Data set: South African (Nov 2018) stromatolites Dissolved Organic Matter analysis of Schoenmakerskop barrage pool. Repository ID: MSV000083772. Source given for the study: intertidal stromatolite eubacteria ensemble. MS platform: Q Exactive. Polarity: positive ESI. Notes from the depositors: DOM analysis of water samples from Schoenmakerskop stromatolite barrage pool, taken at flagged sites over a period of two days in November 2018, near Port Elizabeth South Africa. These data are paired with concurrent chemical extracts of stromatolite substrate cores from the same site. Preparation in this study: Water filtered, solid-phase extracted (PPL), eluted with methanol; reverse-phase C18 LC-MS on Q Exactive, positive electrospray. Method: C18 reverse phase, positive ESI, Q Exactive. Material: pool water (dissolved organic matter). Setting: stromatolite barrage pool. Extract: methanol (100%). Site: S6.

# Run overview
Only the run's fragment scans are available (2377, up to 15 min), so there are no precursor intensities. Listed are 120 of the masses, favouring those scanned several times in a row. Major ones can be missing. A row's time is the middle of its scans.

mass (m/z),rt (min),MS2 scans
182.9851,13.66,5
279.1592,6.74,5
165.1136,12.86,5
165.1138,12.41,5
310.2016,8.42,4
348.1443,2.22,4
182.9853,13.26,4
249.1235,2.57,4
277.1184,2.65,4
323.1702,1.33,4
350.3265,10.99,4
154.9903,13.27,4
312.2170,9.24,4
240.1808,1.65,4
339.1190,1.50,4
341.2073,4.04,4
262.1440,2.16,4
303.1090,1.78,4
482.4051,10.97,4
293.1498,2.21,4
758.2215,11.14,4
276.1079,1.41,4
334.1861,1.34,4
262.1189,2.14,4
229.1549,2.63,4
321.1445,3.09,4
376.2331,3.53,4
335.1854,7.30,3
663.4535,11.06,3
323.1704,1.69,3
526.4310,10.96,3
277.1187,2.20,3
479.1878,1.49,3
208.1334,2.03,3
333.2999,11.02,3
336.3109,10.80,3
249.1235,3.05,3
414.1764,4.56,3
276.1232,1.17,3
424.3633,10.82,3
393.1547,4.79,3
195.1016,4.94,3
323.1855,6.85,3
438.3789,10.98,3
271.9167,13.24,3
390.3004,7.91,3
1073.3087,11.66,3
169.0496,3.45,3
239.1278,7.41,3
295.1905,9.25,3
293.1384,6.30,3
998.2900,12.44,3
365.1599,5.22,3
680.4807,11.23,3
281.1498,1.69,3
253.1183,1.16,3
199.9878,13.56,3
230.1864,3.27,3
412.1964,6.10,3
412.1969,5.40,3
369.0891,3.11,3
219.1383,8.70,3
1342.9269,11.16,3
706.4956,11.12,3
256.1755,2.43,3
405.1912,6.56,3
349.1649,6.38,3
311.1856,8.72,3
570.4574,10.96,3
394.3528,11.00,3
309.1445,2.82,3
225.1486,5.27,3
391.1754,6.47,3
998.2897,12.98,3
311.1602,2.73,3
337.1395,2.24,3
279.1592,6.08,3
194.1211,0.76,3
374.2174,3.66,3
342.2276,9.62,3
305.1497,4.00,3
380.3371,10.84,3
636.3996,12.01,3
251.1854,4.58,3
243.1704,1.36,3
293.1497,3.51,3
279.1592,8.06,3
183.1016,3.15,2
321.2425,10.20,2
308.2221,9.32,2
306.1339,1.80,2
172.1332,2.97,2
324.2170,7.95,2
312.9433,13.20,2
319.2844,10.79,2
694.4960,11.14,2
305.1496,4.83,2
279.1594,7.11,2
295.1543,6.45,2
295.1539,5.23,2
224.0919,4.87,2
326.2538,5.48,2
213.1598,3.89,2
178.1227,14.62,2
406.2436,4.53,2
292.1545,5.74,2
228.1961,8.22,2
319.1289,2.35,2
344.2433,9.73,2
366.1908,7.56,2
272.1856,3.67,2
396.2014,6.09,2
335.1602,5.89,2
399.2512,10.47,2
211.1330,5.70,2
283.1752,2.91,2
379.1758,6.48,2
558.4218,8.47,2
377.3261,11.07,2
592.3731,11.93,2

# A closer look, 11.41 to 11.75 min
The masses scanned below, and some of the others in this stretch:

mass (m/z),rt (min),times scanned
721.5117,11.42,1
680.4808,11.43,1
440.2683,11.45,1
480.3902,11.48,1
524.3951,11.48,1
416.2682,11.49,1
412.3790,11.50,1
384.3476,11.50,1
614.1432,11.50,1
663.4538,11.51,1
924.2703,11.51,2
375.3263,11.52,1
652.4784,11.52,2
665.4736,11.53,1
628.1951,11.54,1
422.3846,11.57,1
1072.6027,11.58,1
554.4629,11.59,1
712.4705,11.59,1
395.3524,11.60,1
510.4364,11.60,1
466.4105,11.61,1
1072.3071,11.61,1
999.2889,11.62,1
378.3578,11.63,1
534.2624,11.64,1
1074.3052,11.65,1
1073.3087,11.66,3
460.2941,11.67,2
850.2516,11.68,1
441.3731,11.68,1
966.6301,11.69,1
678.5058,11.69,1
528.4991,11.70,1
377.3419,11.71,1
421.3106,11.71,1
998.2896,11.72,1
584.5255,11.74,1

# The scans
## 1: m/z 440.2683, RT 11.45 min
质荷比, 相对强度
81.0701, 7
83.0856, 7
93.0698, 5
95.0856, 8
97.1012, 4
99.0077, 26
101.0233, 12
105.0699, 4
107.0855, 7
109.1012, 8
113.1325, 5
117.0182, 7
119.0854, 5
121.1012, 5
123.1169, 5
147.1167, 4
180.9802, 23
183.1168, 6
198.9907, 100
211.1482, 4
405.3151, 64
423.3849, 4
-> Likely Docusate, CCCCC(CC)COC(=O)CC(C(=O)OCC(CC)CCCC)S(=O)(=O)O or a close isomer (C20H38O7S, [M+NH4]+). (p = 0.72). Class: Fatty Acyls.
Chance of each structure for C20H38O7S [M+NH4]+: Docusate, CCCCC(CC)COC(=O)CC(C(=O)OCC(CC)CCCC)S(=O)(=O)O 6%; 1,4-di(octan-3-yloxy)-1,4-dioxobutane-2-sulfonic acid, CCCCCC(CC)OC(=O)CC(C(=O)OC(CC)CCCCC)S(=O)(=O)O 5%; not listed 89%
Annotated peaks: m/z 81.0701 C6H9+; m/z 83.0856 C6H11+; m/z 93.0698 C7H9+; m/z 95.0856 C7H11+; m/z 97.1012 C7H13+; m/z 99.0077 C4H3O3+; m/z 101.0233 C4H5O3+; m/z 107.0855 C8H11+; m/z 109.1012 C8H13+; m/z 113.1325 C8H17+; m/z 117.0182 C4H5O4+; m/z 119.0854 C9H11+; m/z 123.1169 C9H15+; m/z 180.9802 C4H5O6S+; m/z 183.1168 C14H15+; m/z 198.9907 C4H7O7S+; m/z 211.1482 C16H19+

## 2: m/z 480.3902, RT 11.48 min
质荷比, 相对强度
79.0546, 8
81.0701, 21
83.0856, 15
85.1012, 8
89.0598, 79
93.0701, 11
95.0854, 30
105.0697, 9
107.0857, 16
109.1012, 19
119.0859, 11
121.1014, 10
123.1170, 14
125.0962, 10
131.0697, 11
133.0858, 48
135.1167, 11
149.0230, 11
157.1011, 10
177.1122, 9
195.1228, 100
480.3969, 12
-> Ion C25H54NO7+, likely [M+NH4]+ of C25H50O7; structure open. (p = 0.89).
Chance of each structure for C25H50O7 [M+NH4]+: CCCCCCCCCCCCCCCC(=O)OCOCCOCCOCCOCCO (in silico) 21%; not listed 79%
Annotated peaks: m/z 79.0546 C6H7+; m/z 81.0701 C6H9+; m/z 83.0856 C6H11+; m/z 85.1012 C6H13+; m/z 93.0701 C7H9+; m/z 95.0854 C7H11+; m/z 105.0697 C8H9+; m/z 107.0857 C8H11+; m/z 109.1012 C8H13+; m/z 119.0859 C9H11+; m/z 123.1170 C9H15+; m/z 125.0962 C8H13O+; m/z 131.0697 C6H11O3+; m/z 135.1167 C10H15+; m/z 157.1011 C12H13+; m/z 195.1228 C8H19O5+

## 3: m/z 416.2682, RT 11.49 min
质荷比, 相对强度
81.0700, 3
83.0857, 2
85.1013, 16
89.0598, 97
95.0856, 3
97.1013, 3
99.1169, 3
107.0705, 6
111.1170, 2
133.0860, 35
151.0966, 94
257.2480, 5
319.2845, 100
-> Likely 2-[2-(2-dodecoxyethoxy)ethoxy]ethyl hydrogen sulfate, CCCCCCCCCCCCOCCOCCOCCOS(=O)(=O)O or a close isomer (C18H38O7S, [M+NH4]+). (p = 0.70). Class: Organic sulfuric acids and derivatives.
Annotated peaks: m/z 85.1013 C6H13+; m/z 89.0598 C4H9O2+; m/z 107.0705 C4H11O3+; m/z 151.0966 C6H15O4+; m/z 257.2480 C16H33O2+; m/z 319.2845 C18H39O4+ loss of H3NO3S

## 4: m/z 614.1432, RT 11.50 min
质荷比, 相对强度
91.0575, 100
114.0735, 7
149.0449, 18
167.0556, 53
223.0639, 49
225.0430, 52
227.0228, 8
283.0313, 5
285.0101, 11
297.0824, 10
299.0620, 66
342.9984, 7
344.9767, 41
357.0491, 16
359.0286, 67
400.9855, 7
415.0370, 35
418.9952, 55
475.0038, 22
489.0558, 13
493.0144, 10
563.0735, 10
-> Reads as siloxane background ion. (p = 0.95)

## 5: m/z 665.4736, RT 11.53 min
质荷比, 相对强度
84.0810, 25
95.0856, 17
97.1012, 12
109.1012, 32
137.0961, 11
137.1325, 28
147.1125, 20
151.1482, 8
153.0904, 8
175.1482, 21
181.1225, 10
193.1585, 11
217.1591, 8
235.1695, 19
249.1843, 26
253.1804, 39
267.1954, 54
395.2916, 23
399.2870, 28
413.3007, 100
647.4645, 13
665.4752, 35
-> Ion C37H65N2O8+, likely [M+H]+ of C37H64N2O8; structure open. (p = 0.84).
Annotated peaks: m/z 84.0810 C5H10N+; m/z 95.0856 C7H11+; m/z 97.1012 C7H13+; m/z 109.1012 C8H13+; m/z 137.0961 C9H13O+; m/z 137.1325 C10H17+; m/z 147.1125 C6H15N2O2+; m/z 151.1482 C11H19+; m/z 153.0904 C9H13O2+; m/z 175.1482 C13H19+; m/z 181.1225 C11H17O2+; m/z 193.1585 C13H21O+; m/z 217.1591 C15H21O+; m/z 235.1695 C15H23O2+; m/z 249.1843 C16H25O2+; m/z 253.1804 C15H25O3+; m/z 267.1954 C16H27O3+; m/z 413.3007 C22H41N2O5+; m/z 647.4645 C37H63N2O7+ loss of H2O; m/z 665.4752 precursor

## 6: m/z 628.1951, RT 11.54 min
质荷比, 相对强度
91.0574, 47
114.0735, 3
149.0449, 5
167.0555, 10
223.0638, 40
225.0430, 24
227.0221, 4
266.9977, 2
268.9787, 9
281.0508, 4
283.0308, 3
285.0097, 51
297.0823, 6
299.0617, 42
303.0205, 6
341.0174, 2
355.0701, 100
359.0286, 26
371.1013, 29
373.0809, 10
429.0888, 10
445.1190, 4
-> Reads as siloxane background ion. (p = 0.95)

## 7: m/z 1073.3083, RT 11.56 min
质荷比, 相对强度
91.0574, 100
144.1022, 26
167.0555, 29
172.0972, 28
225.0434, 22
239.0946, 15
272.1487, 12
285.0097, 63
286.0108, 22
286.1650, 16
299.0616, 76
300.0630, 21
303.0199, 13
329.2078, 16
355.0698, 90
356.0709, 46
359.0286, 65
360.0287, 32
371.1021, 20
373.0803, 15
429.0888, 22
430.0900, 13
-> Reads as siloxane background ion. (p = 0.95)

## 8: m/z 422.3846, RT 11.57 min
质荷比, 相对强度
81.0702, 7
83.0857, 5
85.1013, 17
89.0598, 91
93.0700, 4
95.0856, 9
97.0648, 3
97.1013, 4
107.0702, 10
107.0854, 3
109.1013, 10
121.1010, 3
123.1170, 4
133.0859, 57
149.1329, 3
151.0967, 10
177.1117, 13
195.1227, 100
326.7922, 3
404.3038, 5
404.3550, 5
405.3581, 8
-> Ion C23H52NO5+, likely [M+NH4]+ of C23H48O5; structure open. (p = 0.90).
Chance of each structure for C23H48O5 [M+NH4]+: 2-[2-[2-(2-pentadecoxyethoxy)ethoxy]ethoxy]ethanol, CCCCCCCCCCCCCCCOCCOCCOCCOCCO 48%; not listed 52%
Annotated peaks: m/z 81.0702 C6H9+; m/z 83.0857 C6H11+; m/z 85.1013 C6H13+; m/z 93.0700 C7H9+; m/z 95.0856 C7H11+; m/z 97.1013 C7H13+; m/z 107.0702 C4H11O3+; m/z 109.1013 C8H13+; m/z 123.1170 C9H15+; m/z 151.0967 C6H15O4+; m/z 195.1227 C8H19O5+; m/z 405.3581 C23H49O5+ loss of NH3

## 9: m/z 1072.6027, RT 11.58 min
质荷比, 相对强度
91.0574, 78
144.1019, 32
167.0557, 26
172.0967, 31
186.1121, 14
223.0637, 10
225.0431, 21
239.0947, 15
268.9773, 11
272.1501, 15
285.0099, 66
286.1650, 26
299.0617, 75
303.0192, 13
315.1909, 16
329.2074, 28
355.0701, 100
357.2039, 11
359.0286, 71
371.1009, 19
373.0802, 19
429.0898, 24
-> Reads as siloxane background ion. (p = 0.95)

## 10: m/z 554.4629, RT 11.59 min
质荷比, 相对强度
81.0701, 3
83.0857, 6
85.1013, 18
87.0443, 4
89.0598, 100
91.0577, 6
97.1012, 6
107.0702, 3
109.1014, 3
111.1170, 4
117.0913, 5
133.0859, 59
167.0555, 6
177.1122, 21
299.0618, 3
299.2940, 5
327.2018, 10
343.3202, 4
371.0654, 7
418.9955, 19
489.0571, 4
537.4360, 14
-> Tentatively CCCCCCCCCCCCCCCOCCOCCOCCOCCOCCOCCOCCO or a related isomer (C29H60O8, [M+NH4]+). (p = 0.51). Class: Organooxygen compounds.
Chance of each structure for C29H60O8 [M+NH4]+: CCCCCCCCCCCCCCCOCCOCCOCCOCCOCCOCCOCCO 42%; not listed 58%
Annotated peaks: m/z 83.0857 C6H11+; m/z 85.1013 C6H13+; m/z 87.0443 C4H7O2+; m/z 97.1012 C7H13+; m/z 111.1170 C8H15+; m/z 117.0913 C6H13O2+; m/z 167.0555 C5H11O6+; m/z 299.2940 C19H39O2+; m/z 327.2018 C14H31O8+; m/z 537.4360 C29H61O8+ loss of NH3

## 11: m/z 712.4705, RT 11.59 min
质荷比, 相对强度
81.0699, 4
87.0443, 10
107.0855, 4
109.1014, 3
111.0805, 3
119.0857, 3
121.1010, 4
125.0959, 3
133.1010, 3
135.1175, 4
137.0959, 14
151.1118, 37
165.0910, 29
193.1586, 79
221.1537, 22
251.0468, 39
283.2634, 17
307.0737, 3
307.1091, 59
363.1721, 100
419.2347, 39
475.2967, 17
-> Candidate ion formulas, none certain: C42H67NO6P+ 0.37. Low-mass fragments fit 165.0910 C10H13O2+, 151.1118 C10H15O+, 137.0959 C9H13O+, 87.0443 C4H7O2+.

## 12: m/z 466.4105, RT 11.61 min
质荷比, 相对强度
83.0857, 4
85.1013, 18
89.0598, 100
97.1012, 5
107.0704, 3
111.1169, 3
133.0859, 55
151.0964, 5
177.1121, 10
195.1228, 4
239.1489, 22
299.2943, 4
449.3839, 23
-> Tentatively CCCCCCCCCCCCCCCOCCOCCOCCOCCOCCO or a related isomer (C25H52O6, [M+NH4]+). (p = 0.54). Class: Organooxygen compounds.
Annotated peaks: m/z 83.0857 C6H11+; m/z 85.1013 C6H13+; m/z 97.1012 C7H13+; m/z 151.0964 C6H15O4+; m/z 239.1489 C10H23O6+; m/z 449.3839 C25H53O6+ loss of NH3

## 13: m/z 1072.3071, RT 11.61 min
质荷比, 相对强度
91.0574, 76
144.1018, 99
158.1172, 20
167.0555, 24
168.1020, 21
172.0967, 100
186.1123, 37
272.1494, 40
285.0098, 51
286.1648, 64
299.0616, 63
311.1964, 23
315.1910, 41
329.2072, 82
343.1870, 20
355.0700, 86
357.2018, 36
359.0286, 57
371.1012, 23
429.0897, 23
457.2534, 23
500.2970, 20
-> Reads as siloxane background ion. (p = 0.95)

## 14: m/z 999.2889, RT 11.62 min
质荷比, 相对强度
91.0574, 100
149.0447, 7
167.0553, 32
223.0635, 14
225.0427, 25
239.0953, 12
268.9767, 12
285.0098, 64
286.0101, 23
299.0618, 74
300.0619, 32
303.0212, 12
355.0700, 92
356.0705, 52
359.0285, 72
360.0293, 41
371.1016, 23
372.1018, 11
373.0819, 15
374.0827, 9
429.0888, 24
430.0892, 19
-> Reads as siloxane background ion. (p = 0.95)

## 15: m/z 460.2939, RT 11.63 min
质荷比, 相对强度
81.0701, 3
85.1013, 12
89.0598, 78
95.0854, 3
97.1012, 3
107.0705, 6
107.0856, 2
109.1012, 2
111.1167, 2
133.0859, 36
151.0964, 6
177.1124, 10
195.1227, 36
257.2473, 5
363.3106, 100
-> Likely CCCCCCCCCCCCOCCOCCOCCOCCOS(=O)(=O)O or a close isomer (C20H42O8S, [M+NH4]+). (p = 0.75). Class: Organic sulfuric acids and derivatives.
Annotated peaks: m/z 85.1013 C6H13+; m/z 89.0598 C4H9O2+; m/z 107.0705 C4H11O3+; m/z 151.0964 C6H15O4+; m/z 177.1124 C8H17O4+; m/z 195.1227 C8H19O5+; m/z 257.2473 C16H33O2+; m/z 363.3106 C20H43O5+ loss of H3NO3S

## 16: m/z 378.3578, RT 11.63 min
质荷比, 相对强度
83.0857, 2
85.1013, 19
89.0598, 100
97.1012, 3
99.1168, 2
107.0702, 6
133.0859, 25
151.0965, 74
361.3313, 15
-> Tentatively 2-[2-(2-pentadecoxyethoxy)ethoxy]ethanol, CCCCCCCCCCCCCCCOCCOCCOCCO or a related isomer (C21H44O4, [M+NH4]+). (p = 0.66). Class: Organooxygen compounds.
Annotated peaks: m/z 85.1013 C6H13+; m/z 107.0702 C4H11O3+; m/z 151.0965 C6H15O4+; m/z 361.3313 C21H45O4+ loss of NH3

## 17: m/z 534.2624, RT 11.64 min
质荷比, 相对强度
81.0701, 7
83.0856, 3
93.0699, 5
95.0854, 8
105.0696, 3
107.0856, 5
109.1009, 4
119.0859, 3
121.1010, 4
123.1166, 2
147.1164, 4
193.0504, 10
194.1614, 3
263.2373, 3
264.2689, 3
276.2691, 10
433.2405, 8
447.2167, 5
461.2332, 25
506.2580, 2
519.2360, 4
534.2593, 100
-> Low-mass fragments fit 147.1164 C11H15+, 123.1166 C9H15+, 119.0859 C9H11+, 109.1009 C8H13+, 107.0856 C8H11+, 105.0696 C8H9+, 95.0854 C7H11+, 93.0699 C7H9+, 83.0856 C6H11+, 81.0701 C6H9+.

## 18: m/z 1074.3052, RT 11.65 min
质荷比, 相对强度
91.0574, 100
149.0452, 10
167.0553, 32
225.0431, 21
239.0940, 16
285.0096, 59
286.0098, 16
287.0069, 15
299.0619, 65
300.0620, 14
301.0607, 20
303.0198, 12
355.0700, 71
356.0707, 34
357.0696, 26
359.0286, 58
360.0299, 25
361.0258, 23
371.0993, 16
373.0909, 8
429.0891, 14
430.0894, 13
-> Reads as siloxane background ion. (p = 0.95)

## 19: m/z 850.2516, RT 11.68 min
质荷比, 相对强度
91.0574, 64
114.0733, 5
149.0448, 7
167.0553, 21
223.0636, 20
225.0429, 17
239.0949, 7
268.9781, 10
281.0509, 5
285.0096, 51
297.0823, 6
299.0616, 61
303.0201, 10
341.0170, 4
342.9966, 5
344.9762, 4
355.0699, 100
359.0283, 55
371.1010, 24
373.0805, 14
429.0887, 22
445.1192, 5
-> Reads as siloxane background ion. (p = 0.95)

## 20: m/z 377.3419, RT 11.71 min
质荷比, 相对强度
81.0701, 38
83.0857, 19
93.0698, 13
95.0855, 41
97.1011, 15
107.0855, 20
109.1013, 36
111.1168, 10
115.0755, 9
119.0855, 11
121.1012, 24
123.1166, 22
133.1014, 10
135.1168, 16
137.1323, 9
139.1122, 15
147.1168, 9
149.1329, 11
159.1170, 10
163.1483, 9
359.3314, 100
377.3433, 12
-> Composition C25H45O2+; not identified further. (p = 1.00). Class: Fatty Acyls.
Annotated peaks: m/z 81.0701 C6H9+; m/z 83.0857 C6H11+; m/z 93.0698 C7H9+; m/z 95.0855 C7H11+; m/z 97.1011 C7H13+; m/z 107.0855 C8H11+; m/z 109.1013 C8H13+; m/z 111.1168 C8H15+; m/z 115.0755 C6H11O2+; m/z 119.0855 C9H11+; m/z 123.1166 C9H15+; m/z 135.1168 C10H15+; m/z 137.1323 C10H17+; m/z 139.1122 C9H15O+; m/z 147.1168 C11H15+; m/z 149.1329 C11H17+; m/z 159.1170 C12H15+; m/z 163.1483 C12H19+; m/z 359.3314 C25H43O+ loss of H2O; m/z 377.3433 precursor

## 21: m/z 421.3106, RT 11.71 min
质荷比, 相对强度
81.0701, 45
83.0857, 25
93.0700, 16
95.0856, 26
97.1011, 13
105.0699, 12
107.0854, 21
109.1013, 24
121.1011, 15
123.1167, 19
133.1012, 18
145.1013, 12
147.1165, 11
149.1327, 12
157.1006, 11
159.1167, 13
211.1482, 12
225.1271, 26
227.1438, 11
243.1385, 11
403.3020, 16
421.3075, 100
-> Composition C29H41O2+; not identified further. This scan alone may not settle the call. (p = 0.96).
Annotated peaks: m/z 81.0701 C6H9+; m/z 83.0857 C6H11+; m/z 93.0700 C7H9+; m/z 95.0856 C7H11+; m/z 97.1011 C7H13+; m/z 105.0699 C8H9+; m/z 107.0854 C8H11+; m/z 109.1013 C8H13+; m/z 123.1167 C9H15+; m/z 145.1013 C11H13+; m/z 147.1165 C11H15+; m/z 149.1327 C11H17+; m/z 157.1006 C12H13+; m/z 159.1167 C12H15+; m/z 211.1482 C16H19+; m/z 225.1271 C16H17O+ loss of C13H24O; m/z 227.1438 C16H19O+ loss of C13H22O; m/z 243.1385 C16H19O2+ loss of C13H22; m/z 421.3075 precursor

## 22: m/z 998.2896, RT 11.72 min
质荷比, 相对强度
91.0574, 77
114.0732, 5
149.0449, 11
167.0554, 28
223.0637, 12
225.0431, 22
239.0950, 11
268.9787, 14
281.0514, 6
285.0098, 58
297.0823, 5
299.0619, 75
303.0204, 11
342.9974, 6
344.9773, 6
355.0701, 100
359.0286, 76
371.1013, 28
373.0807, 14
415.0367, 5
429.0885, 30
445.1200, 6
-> Reads as siloxane background ion. (p = 0.95)

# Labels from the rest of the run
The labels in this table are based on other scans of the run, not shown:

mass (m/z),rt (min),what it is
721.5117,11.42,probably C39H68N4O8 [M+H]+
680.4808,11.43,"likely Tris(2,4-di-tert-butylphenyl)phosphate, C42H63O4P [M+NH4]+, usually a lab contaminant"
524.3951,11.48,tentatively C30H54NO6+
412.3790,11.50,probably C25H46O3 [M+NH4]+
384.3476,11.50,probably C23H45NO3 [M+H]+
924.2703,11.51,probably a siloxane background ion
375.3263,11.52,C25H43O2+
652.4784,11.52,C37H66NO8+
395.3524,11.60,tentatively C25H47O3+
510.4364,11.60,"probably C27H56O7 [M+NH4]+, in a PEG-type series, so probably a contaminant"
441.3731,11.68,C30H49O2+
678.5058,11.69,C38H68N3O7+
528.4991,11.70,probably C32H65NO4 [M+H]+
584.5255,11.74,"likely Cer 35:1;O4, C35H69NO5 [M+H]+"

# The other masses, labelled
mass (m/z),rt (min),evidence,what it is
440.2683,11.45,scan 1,"likely Docusate or an isomer, C20H38O7S [M+NH4]+, usually a lab contaminant"
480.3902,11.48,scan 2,probably C25H50O7 [M+NH4]+
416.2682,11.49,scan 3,"likely 2-[2-(2-dodecoxyethoxy)ethoxy]ethyl hydrogen sulfate or an isomer, C18H38O7S [M+NH4]+, usually a lab contaminant"
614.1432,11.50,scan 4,probably a siloxane background ion
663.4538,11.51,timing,"probably [M+H]+ of the molecule that gives 680.4808 (likely Tris(2,4-di-tert-butylphenyl)phosphate), usually a lab contaminant"
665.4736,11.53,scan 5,probably C37H64N2O8 [M+H]+
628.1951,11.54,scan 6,probably a siloxane background ion
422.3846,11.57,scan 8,"probably C23H48O5 [M+NH4]+, in a PEG-type series, so probably a contaminant"
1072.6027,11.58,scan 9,probably a siloxane background ion
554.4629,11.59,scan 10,"tentatively CCCCCCCCCCCCCCCOCCOCCOCCOCCOCCOCCOCCO or an isomer, C29H60O8 [M+NH4]+, usually a lab contaminant"
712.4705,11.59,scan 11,unassigned
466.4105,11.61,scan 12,"tentatively CCCCCCCCCCCCCCCOCCOCCOCCOCCOCCO or an isomer, C25H52O6 [M+NH4]+, usually a lab contaminant"
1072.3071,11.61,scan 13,probably a siloxane background ion
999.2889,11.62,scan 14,probably a siloxane background ion
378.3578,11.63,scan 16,"tentatively 2-[2-(2-pentadecoxyethoxy)ethoxy]ethanol or an isomer, C21H44O4 [M+NH4]+, usually a lab contaminant"
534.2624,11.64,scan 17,unassigned
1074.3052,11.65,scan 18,probably a siloxane background ion
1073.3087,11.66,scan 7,probably a siloxane background ion
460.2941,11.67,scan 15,"likely CCCCCCCCCCCCOCCOCCOCCOCCOS(=O)(=O)O or an isomer, C20H42O8S [M+NH4]+, usually a lab contaminant"
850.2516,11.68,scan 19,probably a siloxane background ion
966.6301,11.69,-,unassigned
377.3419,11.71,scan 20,C25H45O2+
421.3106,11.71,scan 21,probably C29H41O2+
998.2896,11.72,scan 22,probably a siloxane background ion

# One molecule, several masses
- At 11.43 min, 2 masses probably come from one molecule, likely Tris(2,4-di-tert-butylphenyl)phosphate (C42H63O4P), usually a lab contaminant: 680.4808 [M+NH4]+ and 663.4538 [M+H]+.